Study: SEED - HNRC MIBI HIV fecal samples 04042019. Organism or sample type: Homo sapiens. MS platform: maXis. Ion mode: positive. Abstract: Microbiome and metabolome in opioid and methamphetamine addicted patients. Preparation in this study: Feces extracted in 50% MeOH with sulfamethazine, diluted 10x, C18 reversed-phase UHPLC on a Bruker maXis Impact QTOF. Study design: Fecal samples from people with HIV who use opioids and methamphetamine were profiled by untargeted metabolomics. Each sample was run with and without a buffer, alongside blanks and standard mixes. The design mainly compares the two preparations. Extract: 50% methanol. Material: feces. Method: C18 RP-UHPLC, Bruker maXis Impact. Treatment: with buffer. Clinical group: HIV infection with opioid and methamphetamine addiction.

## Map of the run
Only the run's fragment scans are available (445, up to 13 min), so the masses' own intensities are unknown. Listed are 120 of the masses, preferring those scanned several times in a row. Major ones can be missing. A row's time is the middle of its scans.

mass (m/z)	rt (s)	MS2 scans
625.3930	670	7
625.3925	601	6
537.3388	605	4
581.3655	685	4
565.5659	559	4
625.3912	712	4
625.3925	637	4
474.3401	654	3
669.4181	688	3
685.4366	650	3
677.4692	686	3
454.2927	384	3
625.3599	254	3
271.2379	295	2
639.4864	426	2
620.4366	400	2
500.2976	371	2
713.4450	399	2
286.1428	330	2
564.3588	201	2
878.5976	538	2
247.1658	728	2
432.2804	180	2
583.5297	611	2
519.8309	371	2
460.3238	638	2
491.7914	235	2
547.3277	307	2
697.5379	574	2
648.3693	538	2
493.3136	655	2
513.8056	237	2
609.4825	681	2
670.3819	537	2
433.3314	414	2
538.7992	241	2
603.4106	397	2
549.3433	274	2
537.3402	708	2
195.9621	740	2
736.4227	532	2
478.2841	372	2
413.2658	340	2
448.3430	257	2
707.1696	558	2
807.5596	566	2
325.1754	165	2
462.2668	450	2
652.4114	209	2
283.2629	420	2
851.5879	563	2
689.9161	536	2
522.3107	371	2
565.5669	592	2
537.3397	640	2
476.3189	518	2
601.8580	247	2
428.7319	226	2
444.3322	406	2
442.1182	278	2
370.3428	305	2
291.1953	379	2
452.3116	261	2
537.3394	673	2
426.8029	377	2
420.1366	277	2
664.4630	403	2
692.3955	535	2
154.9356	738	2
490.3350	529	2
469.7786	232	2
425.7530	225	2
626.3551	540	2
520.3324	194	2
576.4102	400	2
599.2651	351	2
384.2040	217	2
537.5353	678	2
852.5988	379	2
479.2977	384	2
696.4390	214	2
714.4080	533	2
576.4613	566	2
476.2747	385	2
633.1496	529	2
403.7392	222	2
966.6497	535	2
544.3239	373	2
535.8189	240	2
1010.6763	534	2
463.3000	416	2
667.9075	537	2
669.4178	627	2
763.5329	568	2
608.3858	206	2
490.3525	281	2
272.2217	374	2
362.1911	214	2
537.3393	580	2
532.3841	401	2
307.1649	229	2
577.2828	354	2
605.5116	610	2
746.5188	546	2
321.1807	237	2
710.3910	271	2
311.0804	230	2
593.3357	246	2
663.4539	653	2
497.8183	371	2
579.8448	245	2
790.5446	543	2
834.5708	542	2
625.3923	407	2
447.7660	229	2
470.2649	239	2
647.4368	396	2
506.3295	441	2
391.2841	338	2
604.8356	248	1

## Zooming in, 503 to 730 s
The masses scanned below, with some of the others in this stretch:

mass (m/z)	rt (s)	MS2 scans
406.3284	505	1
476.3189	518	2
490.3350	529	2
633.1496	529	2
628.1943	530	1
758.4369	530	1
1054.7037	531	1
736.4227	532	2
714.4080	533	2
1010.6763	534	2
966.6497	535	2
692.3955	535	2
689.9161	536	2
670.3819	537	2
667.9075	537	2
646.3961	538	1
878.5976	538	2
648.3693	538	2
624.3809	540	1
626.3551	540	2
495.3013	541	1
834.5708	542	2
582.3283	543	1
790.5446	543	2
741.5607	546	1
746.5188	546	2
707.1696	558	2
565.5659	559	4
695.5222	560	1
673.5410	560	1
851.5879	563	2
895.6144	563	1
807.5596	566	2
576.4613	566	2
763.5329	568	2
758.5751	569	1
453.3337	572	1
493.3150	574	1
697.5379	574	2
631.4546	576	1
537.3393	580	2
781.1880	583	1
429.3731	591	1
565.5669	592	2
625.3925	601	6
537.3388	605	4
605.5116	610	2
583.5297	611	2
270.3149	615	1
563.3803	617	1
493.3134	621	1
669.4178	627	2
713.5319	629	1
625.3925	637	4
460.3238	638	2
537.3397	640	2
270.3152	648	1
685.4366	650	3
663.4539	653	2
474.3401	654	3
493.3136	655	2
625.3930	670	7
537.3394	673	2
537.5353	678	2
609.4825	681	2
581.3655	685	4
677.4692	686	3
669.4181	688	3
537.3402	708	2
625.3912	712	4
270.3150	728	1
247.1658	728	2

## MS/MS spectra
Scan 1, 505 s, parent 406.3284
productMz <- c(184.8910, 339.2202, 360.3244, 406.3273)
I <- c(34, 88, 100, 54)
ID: Best ion formula, uncertain: C25H44NO3+. This scan alone may not settle the call.

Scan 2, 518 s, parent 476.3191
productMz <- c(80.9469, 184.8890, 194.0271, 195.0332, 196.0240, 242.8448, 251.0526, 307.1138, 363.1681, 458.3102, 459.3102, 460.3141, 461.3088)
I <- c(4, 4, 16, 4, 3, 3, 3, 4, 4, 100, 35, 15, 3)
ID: Best ion formula, uncertain: C28H46NO3S+.
Peak assignments:
194.0271 C9H8NO2S+
458.3102 C28H44NO2S+

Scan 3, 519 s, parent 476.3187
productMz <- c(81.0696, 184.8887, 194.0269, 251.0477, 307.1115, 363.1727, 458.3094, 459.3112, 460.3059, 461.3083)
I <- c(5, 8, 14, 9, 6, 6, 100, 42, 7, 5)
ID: Best ion formula, uncertain: C28H46NO3S+.
Peak assignments:
81.0696 C6H9+
194.0269 C9H8NO2S+
458.3094 C28H44NO2S+

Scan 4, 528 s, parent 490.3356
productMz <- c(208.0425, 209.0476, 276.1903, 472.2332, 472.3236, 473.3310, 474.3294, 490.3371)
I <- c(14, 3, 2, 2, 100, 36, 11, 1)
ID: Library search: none. Tentative formulas, best first: C23H49NNaO8+, score 0.56; C29H48NO3S+, score 0.25. If right, neutral C23H49NO8, [M+Na]+. Assuming C23H49NNaO8+: assigned product ions: 472.3236 C23H47NNaO7+, 208.0425 C4H11NNaO7+. Neutral losses: H2O to 472.3236.

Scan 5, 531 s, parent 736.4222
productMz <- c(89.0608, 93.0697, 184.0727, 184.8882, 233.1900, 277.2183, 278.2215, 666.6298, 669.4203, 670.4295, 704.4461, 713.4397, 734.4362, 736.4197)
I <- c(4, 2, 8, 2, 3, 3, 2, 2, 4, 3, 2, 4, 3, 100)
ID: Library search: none. No confident formula. Fragments with one fitting formula: 93.0697 C7H9+, 89.0608 C4H9O2+.

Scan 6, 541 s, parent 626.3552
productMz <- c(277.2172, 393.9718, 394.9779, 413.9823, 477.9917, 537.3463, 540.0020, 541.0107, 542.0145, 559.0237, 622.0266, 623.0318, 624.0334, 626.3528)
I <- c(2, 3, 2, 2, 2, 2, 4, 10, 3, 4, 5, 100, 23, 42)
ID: Best ion formula, uncertain: C32H52NO11+. This scan alone may not settle the call. Much of the strong signal is not assigned to this ion.

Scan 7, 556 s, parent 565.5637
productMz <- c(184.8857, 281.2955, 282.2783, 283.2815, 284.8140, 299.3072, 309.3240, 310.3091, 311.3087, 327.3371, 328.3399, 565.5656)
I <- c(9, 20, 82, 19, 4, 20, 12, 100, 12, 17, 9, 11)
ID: [M+H]+ of C36H72N2O2; probably N-[2-(hexadecanoylamino)ethyl]octadecanamide, CCCCCCCCCCCCCCCCCC(=O)NCCNC(=O)CCCCCCCCCCCCCCC or a near isomer. Class: Fatty Acyls.
Peak assignments:
281.2955 C18H37N2+
282.2783 C18H36NO+
299.3072 C18H39N2O+
309.3240 C20H41N2+
310.3091 C20H40NO+
327.3371 C20H43N2O+
565.5656 C36H73N2O2+ (precursor)

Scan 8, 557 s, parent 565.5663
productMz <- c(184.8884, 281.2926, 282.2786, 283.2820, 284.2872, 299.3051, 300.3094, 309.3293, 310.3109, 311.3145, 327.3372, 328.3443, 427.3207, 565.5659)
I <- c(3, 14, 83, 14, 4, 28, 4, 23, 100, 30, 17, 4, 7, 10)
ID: [M+H]+ of C36H72N2O2; probably N-[2-(hexadecanoylamino)ethyl]octadecanamide, CCCCCCCCCCCCCCCCCC(=O)NCCNC(=O)CCCCCCCCCCCCCCC or a near isomer. Class: Fatty Acyls.
Peak assignments:
281.2926 C18H37N2+
282.2786 C18H36NO+
299.3051 C18H39N2O+
310.3109 C20H40NO+
327.3372 C20H43N2O+
565.5659 C36H73N2O2+ (precursor)

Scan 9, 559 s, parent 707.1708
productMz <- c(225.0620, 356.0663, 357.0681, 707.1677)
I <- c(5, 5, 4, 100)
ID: Likely siloxane background ion. This scan alone may not settle the call.

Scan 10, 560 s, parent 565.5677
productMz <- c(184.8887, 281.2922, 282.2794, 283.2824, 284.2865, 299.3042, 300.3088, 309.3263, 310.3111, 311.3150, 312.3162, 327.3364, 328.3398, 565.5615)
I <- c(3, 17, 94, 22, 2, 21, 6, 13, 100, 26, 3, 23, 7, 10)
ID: [M+H]+ of C36H72N2O2; probably N-[2-(hexadecanoylamino)ethyl]octadecanamide, CCCCCCCCCCCCCCCCCC(=O)NCCNC(=O)CCCCCCCCCCCCCCC or a near isomer. Class: Fatty Acyls.
Peak assignments:
281.2922 C18H37N2+
282.2794 C18H36NO+
299.3042 C18H39N2O+
309.3263 C20H41N2+
310.3111 C20H40NO+
327.3364 C20H43N2O+
565.5615 C36H73N2O2+ (precursor)

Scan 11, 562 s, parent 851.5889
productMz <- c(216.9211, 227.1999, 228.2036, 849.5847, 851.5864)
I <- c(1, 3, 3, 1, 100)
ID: Composition C46H84NaO12+; not identified further. This ion alone may not settle the call.

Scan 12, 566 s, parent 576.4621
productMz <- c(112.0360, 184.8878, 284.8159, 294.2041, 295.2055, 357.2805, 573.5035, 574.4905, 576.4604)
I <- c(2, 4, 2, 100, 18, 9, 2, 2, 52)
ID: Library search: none. Tentative formulas, best first: C35H62NO5+, score 0.51. Assuming C35H62NO5+: assigned ions: 357.2805 C24H37O2+, 294.2041 C17H28NO3+.

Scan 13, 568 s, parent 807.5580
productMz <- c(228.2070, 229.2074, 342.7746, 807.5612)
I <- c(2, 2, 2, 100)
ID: Composition C44H80NaO11+; not identified further. This ion alone may not settle the call.

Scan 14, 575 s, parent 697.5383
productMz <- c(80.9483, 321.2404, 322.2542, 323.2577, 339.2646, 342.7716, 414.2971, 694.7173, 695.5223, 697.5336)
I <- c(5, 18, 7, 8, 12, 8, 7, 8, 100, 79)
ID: Best ion formula, uncertain: C42H74NaO6+.

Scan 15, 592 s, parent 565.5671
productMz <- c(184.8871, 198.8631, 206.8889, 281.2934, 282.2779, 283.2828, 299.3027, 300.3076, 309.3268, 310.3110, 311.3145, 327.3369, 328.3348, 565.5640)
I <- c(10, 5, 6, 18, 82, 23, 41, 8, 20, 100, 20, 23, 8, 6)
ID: [M+H]+ of C36H72N2O2; probably N-[2-(hexadecanoylamino)ethyl]octadecanamide, CCCCCCCCCCCCCCCCCC(=O)NCCNC(=O)CCCCCCCCCCCCCCC or a near isomer. Class: Fatty Acyls.
Peak assignments:
281.2934 C18H37N2+
282.2779 C18H36NO+
299.3027 C18H39N2O+
309.3268 C20H41N2+
310.3110 C20H40NO+
327.3369 C20H43N2O+
565.5640 C36H73N2O2+ (precursor)

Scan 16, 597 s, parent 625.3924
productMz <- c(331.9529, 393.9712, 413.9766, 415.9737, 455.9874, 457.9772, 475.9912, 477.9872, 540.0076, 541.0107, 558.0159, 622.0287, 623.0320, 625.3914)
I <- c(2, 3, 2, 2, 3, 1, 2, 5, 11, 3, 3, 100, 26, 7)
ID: Composition C32H58NaO10+; not identified further. This ion alone may not settle the call. Much of the strong signal is not assigned to this ion.

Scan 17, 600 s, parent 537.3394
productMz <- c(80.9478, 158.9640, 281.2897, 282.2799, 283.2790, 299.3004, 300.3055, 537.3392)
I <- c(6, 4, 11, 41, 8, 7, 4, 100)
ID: Composition C28H50NaO8+; not identified further. This ion alone may not settle the call.

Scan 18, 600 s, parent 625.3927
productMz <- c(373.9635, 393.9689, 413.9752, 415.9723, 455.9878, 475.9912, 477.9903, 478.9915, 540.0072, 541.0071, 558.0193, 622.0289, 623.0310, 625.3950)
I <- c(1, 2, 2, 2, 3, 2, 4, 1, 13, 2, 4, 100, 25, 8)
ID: Composition C32H58NaO10+; not identified further. This ion alone may not settle the call. Much of the strong signal is not assigned to this ion.

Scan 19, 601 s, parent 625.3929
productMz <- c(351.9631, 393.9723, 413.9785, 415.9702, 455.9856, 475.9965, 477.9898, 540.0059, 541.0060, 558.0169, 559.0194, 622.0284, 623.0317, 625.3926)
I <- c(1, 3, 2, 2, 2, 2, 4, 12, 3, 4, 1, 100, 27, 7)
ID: Composition C32H58NaO10+; not identified further. This ion alone may not settle the call. Much of the strong signal is not assigned to this ion.

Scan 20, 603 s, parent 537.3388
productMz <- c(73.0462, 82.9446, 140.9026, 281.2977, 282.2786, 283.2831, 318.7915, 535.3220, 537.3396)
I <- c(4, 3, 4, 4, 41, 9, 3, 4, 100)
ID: Best ion formula, uncertain: C28H50NaO8+. This ion alone may not settle the call.

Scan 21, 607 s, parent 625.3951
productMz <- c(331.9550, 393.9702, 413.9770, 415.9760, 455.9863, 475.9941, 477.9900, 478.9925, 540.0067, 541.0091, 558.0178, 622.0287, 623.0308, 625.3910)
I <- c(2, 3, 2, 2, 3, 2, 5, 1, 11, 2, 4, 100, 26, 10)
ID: Best ion formula, uncertain: C34H57O10+. This spectrum alone may not be enough to confirm it. Much of the strong signal is not assigned to this ion.

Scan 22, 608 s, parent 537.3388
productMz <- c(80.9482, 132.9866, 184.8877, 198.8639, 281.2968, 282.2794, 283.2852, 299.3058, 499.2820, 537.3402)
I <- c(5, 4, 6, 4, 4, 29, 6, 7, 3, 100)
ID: Best ion formula, uncertain: C28H50NaO8+. This ion alone may not settle the call.

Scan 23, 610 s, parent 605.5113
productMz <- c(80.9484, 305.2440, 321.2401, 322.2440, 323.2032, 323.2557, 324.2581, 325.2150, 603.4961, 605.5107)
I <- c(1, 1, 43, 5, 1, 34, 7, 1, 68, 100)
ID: Likely formula C36H70O5 ([M+Na]+, ion C36H70NaO5+). This ion alone may not settle the call.

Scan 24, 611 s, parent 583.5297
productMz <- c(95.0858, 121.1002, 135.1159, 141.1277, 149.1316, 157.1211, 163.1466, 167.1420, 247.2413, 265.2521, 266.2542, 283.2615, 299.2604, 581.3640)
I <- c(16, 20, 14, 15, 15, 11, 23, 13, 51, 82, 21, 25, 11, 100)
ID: Elutes with scan 23, and the two masses fit one molecule, C36H70O5, as [M+Na]+ there and [M+H]+ here. The ion is then C36H71O5+.
Peak assignments:
95.0858 C7H11+
121.1002 C9H13+
135.1159 C10H15+
141.1277 C9H17O+
149.1316 C11H17+
157.1211 C9H17O2+
163.1466 C12H19+
167.1420 C11H19O+
247.2413 C18H31+
265.2521 C18H33O+
283.2615 C18H35O2+

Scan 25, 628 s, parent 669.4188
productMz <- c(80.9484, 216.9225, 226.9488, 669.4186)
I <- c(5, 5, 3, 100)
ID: Composition C34H62NaO11+; not identified further. This ion alone may not settle the call.

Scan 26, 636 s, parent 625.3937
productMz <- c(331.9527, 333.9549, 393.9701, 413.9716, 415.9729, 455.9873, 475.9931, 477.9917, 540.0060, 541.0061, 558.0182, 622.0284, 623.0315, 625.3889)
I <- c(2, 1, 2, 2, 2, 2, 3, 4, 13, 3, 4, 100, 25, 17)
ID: Best ion formula, uncertain: C32H58NaO10+. This ion alone may not settle the call. Much of the strong signal is not assigned to this ion.

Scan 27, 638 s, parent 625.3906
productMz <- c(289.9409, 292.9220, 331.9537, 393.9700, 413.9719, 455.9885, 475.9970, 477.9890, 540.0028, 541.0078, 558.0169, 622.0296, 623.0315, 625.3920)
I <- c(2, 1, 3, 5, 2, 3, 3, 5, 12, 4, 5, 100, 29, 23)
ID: Composition C32H58NaO10+; not identified further. This ion alone may not settle the call. Much of the strong signal is not assigned to this ion.

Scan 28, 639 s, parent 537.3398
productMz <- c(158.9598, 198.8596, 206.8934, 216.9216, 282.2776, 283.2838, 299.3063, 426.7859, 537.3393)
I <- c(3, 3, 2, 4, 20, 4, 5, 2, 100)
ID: Composition C28H50NaO8+; not identified further. This ion alone may not settle the call.

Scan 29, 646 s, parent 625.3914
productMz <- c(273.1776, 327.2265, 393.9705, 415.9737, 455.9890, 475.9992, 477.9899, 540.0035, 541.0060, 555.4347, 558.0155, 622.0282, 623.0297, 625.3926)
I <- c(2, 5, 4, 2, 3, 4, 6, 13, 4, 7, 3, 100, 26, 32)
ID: Composition C32H58NaO10+; not identified further. This ion alone may not settle the call. Much of the strong signal is not assigned to this ion.

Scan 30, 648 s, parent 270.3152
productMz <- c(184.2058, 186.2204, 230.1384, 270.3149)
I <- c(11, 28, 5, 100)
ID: Composition C18H40N+; not identified further. Class: Organonitrogen compounds.
Peak assignments:
184.2058 C12H26N+
186.2204 C12H28N+
270.3149 C18H40N+ (precursor)

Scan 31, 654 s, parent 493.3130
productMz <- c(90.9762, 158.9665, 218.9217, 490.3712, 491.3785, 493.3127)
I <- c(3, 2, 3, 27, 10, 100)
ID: Composition C26H46NaO7+; not identified further. This ion alone may not settle the call.

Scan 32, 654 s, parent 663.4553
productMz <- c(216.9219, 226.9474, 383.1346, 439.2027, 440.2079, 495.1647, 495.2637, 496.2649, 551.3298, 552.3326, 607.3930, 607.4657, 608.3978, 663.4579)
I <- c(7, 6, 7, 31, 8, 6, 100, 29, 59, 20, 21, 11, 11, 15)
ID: Tris(2,4-di-tert-butylphenyl)phosphate, C42H63O4P, [M+H]+, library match (level 2). SMILES c1(C(C)(C)C)cc(C(C)(C)C)ccc1OP(=O)(Oc1ccc(C(C)(C)C)cc1C(C)(C)C)Oc1ccc(C(C)(C)C)cc1C(C)(C)C.
Peak assignments:
439.2027 C26H32O4P+
495.2637 C30H40O4P+
551.3298 C34H48O4P+
607.3930 C38H56O4P+
663.4579 C42H64O4P+ (precursor)

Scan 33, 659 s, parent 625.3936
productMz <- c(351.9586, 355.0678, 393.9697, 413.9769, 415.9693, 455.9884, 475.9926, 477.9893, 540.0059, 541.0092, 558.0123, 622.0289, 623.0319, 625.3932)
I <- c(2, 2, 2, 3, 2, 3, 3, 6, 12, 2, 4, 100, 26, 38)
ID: Composition C32H58NaO10+; not identified further. This ion alone may not settle the call. Much of the strong signal is not assigned to this ion.

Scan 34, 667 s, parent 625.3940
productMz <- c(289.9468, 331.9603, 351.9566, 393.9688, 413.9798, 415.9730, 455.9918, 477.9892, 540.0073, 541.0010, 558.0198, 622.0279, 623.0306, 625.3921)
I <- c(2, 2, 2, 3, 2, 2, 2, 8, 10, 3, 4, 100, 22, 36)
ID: Composition C32H58NaO10+; not identified further. This ion alone may not settle the call. Much of the strong signal is not assigned to this ion.

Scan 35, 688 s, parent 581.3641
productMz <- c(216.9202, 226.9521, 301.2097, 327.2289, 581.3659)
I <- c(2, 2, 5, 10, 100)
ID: Likely formula C30H54O9 ([M+Na]+, ion C30H54NaO9+). This ion alone may not settle the call.
Peak assignments:
327.2289 C20H32NaO2+
581.3659 C30H54NaO9+ (precursor)

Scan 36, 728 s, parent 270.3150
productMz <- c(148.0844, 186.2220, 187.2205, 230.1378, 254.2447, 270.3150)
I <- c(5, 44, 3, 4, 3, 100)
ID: Composition C18H40N+; not identified further. Class: Organonitrogen compounds.
Peak assignments:
186.2220 C12H28N+
270.3150 C18H40N+ (precursor)

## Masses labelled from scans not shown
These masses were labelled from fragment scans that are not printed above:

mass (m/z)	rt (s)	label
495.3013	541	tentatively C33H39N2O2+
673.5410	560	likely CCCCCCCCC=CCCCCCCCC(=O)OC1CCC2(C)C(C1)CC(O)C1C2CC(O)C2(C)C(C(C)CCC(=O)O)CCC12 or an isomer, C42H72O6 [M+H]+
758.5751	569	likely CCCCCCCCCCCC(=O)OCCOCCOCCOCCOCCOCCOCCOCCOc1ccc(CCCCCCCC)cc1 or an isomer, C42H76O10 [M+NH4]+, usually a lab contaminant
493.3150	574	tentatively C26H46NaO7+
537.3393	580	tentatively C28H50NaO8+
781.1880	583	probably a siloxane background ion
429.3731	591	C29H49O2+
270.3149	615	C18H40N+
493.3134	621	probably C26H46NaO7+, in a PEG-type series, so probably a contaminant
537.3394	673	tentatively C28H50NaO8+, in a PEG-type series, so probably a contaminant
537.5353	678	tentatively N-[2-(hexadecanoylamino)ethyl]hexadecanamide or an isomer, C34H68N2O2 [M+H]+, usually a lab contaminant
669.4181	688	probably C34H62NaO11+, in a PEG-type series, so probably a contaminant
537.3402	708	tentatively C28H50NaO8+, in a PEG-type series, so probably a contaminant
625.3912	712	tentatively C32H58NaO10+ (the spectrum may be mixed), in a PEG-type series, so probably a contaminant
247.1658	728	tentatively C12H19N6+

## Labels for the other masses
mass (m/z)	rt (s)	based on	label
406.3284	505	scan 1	tentatively C25H44NO3+
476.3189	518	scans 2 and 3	tentatively C28H46NO3S+
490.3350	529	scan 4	no label
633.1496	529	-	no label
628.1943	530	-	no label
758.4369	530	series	probably a PEG-type polymer or detergent, one of a series with steps of C2H4O
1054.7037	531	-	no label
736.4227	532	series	probably a PEG-type polymer or detergent, one of a series with steps of C2H4O
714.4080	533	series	probably a PEG-type polymer or detergent, one of a series with steps of C2H4O
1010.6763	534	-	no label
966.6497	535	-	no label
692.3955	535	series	probably a PEG-type polymer or detergent, one of a series with steps of C2H4O
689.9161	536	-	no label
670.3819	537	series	probably a PEG-type polymer or detergent, one of a series with steps of C2H4O
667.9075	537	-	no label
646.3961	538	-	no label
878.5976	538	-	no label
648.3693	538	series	probably a PEG-type polymer or detergent, one of a series with steps of C2H4O
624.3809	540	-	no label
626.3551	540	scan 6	tentatively C32H52NO11+ (the spectrum may be mixed), in a PEG-type series, so probably a contaminant
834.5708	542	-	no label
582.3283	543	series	probably a PEG-type polymer or detergent, one of a series with steps of C2H4O
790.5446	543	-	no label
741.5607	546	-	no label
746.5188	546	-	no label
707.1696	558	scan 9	probably a siloxane background ion
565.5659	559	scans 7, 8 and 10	likely N-[2-(hexadecanoylamino)ethyl]octadecanamide or an isomer, C36H72N2O2 [M+H]+, usually a lab contaminant
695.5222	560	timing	probably [M+Na]+ of the molecule that gives 673.5410 (C42H72O6)
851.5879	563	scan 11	probably C46H84NaO12+
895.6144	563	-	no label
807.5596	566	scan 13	probably C44H80NaO11+
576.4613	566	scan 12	no label
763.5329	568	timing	probably [M+Na]+ of the molecule that gives 758.5751 (C42H76O10), usually a lab contaminant
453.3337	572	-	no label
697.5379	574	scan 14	tentatively C42H74NaO6+
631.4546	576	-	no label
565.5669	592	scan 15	likely N-[2-(hexadecanoylamino)ethyl]octadecanamide or an isomer, C36H72N2O2 [M+H]+, usually a lab contaminant
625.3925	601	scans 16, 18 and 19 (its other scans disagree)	probably C32H58NaO10+ (the spectrum may be mixed)
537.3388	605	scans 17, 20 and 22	probably C28H50NaO8+, in a PEG-type series, so probably a contaminant
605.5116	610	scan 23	probably C36H70O5 [M+Na]+
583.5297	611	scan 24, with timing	probably [M+H]+ of the molecule that gives 605.5116 (C36H70O5)
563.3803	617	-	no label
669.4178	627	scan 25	probably C34H62NaO11+, in a PEG-type series, so probably a contaminant
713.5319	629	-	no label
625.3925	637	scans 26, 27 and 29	tentatively C32H58NaO10+ (the spectrum may be mixed), in a PEG-type series, so probably a contaminant
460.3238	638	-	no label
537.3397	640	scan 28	probably C28H50NaO8+, in a PEG-type series, so probably a contaminant
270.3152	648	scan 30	C18H40N+
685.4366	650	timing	probably [M+Na]+ of the molecule that gives 663.4539 (putatively Tris(2,4-di-tert-butylphenyl)phosphate), usually a lab contaminant
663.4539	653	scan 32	putatively Tris(2,4-di-tert-butylphenyl)phosphate, C42H63O4P [M+H]+, usually a lab contaminant
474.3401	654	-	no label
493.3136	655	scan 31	probably C26H46NaO7+, in a PEG-type series, so probably a contaminant
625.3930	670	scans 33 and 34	probably C32H58NaO10+ (the spectrum may be mixed), in a PEG-type series, so probably a contaminant
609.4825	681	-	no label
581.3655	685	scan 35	probably C30H54O9 [M+Na]+, in a PEG-type series, so probably a contaminant
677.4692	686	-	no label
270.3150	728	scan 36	C18H40N+

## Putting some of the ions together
- At 560 s, 2 masses probably come from one molecule, likely CCCCCCCCC=CCCCCCCCC(=O)OC1CCC2(C)C(C1)CC(O)C1C2CC(O)C2(C)C(C(C)CCC(=O)O)CCC12 or an isomer (C42H72O6): 673.5410 [M+H]+ and 695.5222 [M+Na]+.
- At 569 s, 2 masses probably come from one molecule, likely CCCCCCCCCCCC(=O)OCCOCCOCCOCCOCCOCCOCCOCCOc1ccc(CCCCCCCC)cc1 or an isomer (C42H76O10), usually a lab contaminant: 758.5751 [M+NH4]+ and 763.5329 [M+Na]+.
- At 610 s, 2 masses probably come from one molecule, C36H70O5: 605.5116 [M+Na]+ and 583.5297 [M+H]+.
- At 653 s, 2 masses probably come from one molecule, putatively Tris(2,4-di-tert-butylphenyl)phosphate (C42H63O4P), usually a lab contaminant: 663.4539 [M+H]+ and 685.4366 [M+Na]+.